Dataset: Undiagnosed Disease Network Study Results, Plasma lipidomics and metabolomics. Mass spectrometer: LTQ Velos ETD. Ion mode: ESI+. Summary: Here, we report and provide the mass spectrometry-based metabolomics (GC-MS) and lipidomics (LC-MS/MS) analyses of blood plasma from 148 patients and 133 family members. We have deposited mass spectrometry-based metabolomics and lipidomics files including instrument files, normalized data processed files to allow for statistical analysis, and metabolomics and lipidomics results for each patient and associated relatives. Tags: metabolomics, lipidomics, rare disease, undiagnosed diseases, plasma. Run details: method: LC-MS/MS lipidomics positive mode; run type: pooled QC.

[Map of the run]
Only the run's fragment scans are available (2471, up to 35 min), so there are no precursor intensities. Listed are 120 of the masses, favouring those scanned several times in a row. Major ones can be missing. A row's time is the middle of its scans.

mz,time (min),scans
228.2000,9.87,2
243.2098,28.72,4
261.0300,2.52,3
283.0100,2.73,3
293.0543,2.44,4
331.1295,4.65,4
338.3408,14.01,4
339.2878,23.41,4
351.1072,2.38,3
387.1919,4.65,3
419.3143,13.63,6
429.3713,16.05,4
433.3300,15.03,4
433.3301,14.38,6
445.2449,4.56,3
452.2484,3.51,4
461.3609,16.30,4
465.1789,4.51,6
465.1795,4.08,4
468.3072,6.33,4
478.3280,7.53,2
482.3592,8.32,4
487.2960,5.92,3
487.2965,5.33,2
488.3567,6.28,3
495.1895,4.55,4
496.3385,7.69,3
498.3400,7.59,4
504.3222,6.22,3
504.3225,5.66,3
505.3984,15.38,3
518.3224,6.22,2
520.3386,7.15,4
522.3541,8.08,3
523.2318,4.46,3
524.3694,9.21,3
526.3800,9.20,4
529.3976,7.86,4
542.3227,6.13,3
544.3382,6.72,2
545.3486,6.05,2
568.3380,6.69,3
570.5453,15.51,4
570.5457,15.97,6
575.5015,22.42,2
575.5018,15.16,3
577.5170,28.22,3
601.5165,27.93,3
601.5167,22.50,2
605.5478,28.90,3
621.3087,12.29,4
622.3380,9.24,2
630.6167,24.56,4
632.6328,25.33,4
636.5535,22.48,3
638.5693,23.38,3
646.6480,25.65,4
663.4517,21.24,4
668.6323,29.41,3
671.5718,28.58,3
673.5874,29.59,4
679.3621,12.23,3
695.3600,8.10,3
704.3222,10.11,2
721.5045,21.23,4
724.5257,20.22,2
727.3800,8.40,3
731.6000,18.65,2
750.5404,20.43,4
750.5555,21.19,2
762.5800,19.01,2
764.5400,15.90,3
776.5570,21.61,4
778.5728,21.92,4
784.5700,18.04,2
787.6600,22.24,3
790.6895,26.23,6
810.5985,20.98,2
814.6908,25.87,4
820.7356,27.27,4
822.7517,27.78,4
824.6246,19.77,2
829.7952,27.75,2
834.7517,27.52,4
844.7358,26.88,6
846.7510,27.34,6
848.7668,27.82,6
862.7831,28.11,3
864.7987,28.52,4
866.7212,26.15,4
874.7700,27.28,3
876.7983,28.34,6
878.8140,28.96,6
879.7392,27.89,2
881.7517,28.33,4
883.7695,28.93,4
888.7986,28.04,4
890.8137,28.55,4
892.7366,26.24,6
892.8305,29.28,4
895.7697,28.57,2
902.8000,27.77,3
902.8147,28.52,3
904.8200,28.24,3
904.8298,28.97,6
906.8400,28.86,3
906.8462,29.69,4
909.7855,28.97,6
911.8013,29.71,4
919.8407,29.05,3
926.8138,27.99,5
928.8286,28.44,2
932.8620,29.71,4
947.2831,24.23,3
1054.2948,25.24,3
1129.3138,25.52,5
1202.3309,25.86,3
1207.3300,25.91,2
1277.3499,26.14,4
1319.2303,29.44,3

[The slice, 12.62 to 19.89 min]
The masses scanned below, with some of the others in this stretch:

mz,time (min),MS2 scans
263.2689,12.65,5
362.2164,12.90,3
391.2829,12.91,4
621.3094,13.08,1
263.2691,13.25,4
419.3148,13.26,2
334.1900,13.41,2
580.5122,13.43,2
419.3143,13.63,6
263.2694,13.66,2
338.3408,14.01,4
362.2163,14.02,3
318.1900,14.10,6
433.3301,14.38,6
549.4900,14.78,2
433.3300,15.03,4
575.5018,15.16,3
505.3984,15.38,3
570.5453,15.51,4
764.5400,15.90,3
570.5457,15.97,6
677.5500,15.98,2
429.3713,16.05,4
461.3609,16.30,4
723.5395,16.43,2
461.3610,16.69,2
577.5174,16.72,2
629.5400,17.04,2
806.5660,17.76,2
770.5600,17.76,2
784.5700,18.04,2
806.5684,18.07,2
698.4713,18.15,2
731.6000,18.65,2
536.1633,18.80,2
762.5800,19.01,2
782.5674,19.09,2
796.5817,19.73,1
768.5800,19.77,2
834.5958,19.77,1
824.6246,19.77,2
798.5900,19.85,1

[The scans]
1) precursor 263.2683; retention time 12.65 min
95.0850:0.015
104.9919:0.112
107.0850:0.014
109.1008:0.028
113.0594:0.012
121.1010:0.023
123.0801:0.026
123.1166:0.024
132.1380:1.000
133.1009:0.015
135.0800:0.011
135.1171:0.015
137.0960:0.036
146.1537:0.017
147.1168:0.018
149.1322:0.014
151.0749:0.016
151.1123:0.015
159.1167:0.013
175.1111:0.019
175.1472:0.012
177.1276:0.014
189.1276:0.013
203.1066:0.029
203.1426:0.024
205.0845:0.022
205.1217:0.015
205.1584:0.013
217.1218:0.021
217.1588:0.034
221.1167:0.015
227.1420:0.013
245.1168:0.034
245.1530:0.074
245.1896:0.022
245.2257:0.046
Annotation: Ion formula probably C14H35N2O2+. Estimated probability 0.74.
Assigned peaks: 132.1380 = C7H18NO+ loss of C7H17NO

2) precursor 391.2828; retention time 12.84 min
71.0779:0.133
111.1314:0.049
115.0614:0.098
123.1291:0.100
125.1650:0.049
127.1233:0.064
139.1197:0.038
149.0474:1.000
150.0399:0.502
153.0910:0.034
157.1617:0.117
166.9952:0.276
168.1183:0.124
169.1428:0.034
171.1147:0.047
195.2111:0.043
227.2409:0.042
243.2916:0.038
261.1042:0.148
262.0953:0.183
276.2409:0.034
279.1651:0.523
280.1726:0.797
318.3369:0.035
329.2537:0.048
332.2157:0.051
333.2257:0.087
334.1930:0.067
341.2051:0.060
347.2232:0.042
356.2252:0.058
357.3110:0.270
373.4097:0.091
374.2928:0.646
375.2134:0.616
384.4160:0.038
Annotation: Ion formula probably C24H39O4+. Much of the strong signal is not assigned to this ion.

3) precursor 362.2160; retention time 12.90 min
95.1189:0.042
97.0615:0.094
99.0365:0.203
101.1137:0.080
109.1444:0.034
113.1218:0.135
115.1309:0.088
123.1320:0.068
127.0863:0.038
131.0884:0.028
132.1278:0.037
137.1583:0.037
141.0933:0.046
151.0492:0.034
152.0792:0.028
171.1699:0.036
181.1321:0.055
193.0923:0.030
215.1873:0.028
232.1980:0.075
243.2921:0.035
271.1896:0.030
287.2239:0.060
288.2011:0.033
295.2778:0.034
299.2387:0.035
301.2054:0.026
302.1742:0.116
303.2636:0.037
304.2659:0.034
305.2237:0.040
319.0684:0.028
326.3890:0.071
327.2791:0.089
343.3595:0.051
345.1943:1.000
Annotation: Composition C17H32NO7+; not identified further. A better scan would help confirm this.

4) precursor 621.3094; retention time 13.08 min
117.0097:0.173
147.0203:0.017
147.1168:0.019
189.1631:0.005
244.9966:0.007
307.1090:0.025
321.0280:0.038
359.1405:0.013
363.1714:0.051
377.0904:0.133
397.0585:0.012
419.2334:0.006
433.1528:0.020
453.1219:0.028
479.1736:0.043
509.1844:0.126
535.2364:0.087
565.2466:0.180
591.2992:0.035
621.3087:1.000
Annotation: C33H51O7P2+; most likely C33H50O7P2 as [M+H]+. No structure assigned. A better scan would help confirm this. Estimated probability 0.85.
Assigned peaks: 147.0203 = C5H8O3P+; 147.1168 = C11H15+; 244.9966 = C5H11O7P2+; 307.1090 = C16H20O4P+; 321.0280 = C11H15O7P2+; 359.1405 = C20H24O4P+; 363.1714 = C20H28O4P+; 377.0904 = C15H23O7P2+; 397.0585 = C17H19O7P2+; 433.1528 = C19H31O7P2+ loss of C14H20; 453.1219 = C21H27O7P2+ loss of C12H24; 479.1736 = C24H33O6P2+ loss of C9H18O; 509.1844 = C25H35O7P2+ loss of C8H16; 535.2364 = C28H41O6P2+ loss of C5H10O; 565.2466 = C29H43O7P2+ loss of C4H8; 591.2992 = C32H49O6P2+ loss of CH2O; 621.3087 = precursor
Possible structures for C33H50O7P2 [M+H]+ (probability): CC(C)(C)c1ccc(OP2OCC3(CO2)COP(=O)(Oc2ccc(C(C)(C)C)cc2C(C)(C)C)OC3)c(C(C)(C)C)c1 (0.29); CC(C)(C)c1ccc(OP2(=O)OCC3(CO2)COP(=O)(c2ccc(C(C)(C)C)cc2C(C)(C)C)OC3)c(C(C)(C)C)c1 (in silico) (0.03); none of these (0.68)

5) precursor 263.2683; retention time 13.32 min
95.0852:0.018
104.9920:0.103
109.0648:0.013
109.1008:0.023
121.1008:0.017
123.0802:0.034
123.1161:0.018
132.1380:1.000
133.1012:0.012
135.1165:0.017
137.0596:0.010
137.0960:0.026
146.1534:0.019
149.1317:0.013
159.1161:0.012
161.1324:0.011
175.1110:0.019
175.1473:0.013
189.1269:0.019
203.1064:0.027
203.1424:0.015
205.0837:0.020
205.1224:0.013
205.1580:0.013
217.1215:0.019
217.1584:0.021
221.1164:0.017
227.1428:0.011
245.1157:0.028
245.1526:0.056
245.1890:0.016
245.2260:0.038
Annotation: Ion formula probably C14H35N2O2+. Estimated probability 0.74.
Assigned peaks: 132.1380 = C7H18NO+ loss of C7H17NO

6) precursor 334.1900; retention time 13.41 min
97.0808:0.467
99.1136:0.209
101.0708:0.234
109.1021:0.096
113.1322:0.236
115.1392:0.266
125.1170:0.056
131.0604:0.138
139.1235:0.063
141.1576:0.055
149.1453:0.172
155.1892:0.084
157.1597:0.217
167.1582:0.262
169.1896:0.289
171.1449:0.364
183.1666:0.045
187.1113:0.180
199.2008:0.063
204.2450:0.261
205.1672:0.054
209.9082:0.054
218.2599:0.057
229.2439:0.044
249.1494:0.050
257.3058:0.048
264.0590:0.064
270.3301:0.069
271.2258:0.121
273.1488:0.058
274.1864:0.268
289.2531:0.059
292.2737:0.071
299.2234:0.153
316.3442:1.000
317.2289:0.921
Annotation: Fragments with one fitting formula: 131.0604 C8H7N2+, 113.1322 C8H17+, 101.0708 C4H9N2O+. Formula: undetermined. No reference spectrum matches.

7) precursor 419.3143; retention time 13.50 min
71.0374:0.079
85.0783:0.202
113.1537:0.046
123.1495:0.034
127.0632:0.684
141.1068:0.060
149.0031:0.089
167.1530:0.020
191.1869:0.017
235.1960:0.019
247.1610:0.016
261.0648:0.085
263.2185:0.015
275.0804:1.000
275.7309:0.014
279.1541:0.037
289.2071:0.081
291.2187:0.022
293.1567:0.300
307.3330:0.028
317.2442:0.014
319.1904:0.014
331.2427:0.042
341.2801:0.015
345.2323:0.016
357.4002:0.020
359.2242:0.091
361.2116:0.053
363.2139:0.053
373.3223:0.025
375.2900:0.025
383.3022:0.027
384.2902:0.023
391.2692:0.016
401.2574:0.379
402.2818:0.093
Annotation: Composition C26H43O4+; not identified further. A better scan would help confirm this. Much of the strong signal is not assigned to this ion.

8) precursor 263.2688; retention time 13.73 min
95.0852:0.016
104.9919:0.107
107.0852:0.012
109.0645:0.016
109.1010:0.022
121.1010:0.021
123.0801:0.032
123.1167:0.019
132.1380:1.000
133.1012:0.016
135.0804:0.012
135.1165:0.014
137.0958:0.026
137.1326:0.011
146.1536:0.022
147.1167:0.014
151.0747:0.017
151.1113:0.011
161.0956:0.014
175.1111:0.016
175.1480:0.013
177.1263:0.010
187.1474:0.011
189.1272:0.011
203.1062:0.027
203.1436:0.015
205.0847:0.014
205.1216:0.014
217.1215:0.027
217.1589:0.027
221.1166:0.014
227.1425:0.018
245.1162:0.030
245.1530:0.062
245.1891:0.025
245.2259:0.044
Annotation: Ion formula probably C14H35N2O2+. Estimated probability 0.74.
Assigned peaks: 132.1380 = C7H18NO+ loss of C7H17NO

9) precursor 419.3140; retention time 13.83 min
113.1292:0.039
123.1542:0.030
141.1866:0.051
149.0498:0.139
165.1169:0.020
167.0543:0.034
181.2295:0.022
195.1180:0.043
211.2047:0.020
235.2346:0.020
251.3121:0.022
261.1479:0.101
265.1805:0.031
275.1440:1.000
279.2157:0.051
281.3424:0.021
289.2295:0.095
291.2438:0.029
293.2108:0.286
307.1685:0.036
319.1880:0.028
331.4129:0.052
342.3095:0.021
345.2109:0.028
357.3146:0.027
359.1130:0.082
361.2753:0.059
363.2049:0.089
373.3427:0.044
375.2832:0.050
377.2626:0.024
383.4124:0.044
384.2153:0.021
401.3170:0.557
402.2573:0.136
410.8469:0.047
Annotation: Ion formula probably C26H43O4+. Much of the strong signal is not assigned to this ion.

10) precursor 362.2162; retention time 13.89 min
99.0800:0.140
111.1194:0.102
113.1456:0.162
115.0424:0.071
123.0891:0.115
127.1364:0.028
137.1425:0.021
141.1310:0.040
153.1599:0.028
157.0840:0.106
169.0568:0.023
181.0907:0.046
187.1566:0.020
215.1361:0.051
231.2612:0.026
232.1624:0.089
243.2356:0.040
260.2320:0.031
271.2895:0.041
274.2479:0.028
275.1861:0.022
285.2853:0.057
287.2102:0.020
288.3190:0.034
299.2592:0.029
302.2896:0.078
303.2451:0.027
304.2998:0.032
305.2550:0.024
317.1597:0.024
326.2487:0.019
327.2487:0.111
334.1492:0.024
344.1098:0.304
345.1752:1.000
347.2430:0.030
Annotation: Composition C17H32NO7+; not identified further. A better scan would help confirm this.

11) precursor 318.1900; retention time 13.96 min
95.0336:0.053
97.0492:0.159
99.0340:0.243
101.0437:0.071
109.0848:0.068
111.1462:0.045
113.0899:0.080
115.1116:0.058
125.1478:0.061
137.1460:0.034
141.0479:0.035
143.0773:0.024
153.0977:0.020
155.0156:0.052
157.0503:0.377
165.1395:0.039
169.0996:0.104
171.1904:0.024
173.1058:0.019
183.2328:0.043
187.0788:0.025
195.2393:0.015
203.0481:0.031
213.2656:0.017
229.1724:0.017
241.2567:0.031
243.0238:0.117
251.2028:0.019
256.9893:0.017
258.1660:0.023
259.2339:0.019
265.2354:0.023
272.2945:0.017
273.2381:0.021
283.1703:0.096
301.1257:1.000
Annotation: Composition C15H28NO6+; not identified further. A better scan would help confirm this. Much of the strong signal is not assigned to this ion.

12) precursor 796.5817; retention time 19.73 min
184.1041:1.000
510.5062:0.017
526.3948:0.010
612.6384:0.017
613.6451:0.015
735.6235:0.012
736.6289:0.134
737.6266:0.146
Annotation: Ion formula probably C45H83NO8P+. A better scan would help confirm this. Much of the strong signal is not assigned to this ion.

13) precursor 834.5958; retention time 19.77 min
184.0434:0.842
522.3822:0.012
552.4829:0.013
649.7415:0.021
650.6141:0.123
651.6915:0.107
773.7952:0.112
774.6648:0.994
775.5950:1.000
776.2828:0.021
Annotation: Ion formula probably C48H85NO8P+. A better scan would help confirm this.

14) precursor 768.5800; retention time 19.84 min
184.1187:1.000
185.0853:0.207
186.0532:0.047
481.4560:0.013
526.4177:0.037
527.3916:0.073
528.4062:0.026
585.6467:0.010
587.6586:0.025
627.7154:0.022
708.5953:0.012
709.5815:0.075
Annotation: Ion formula probably C44H81NO7P+. What was isolated is the M+2 isotope of that ion.

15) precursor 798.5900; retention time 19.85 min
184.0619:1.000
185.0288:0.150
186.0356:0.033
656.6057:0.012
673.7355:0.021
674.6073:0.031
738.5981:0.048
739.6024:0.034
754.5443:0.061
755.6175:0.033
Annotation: Ion formula probably C45H83NO8P+. What was isolated is the M+2 isotope of that ion.

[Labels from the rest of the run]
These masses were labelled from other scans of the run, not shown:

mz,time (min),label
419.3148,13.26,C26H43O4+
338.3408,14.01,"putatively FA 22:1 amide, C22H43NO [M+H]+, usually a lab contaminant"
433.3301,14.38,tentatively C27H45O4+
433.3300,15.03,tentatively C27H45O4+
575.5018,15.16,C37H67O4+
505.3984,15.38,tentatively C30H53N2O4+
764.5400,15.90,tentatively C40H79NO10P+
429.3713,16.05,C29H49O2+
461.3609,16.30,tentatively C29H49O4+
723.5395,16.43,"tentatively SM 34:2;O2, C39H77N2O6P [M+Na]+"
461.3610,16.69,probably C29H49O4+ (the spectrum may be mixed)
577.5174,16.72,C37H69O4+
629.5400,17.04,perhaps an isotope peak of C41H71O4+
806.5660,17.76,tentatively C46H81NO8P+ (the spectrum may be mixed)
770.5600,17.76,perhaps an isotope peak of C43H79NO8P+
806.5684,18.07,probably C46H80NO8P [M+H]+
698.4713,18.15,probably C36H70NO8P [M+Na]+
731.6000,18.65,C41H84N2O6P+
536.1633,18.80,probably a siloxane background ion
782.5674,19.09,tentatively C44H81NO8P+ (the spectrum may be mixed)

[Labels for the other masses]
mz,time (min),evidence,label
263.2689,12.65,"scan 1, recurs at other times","tentatively C14H35N2O2+ (perhaps background, or a peak's tail)"
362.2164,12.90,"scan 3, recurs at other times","probably C17H32NO7+ (perhaps background, or a peak's tail)"
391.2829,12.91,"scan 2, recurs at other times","tentatively C24H39O4+ (the spectrum may be mixed) (perhaps background, or a peak's tail)"
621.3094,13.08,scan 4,probably C33H50O7P2 [M+H]+
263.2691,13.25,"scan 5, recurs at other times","tentatively C14H35N2O2+ (perhaps background, or a peak's tail)"
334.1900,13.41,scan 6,no label
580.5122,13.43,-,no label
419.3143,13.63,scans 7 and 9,probably C26H43O4+ (the spectrum may be mixed)
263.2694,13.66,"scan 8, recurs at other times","tentatively C14H35N2O2+ (perhaps background, or a peak's tail)"
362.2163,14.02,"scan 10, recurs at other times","probably C17H32NO7+ (perhaps background, or a peak's tail)"
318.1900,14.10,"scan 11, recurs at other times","probably C15H28NO6+ (the spectrum may be mixed) (perhaps background, or a peak's tail)"
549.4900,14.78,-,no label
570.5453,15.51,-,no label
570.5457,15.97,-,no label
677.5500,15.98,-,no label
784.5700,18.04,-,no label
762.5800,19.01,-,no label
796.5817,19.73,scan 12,tentatively C45H83NO8P+ (the spectrum may be mixed)
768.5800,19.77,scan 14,perhaps an isotope peak of C44H81NO7P+
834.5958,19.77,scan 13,tentatively C48H85NO8P+
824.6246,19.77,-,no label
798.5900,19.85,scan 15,perhaps an isotope peak of C45H83NO8P+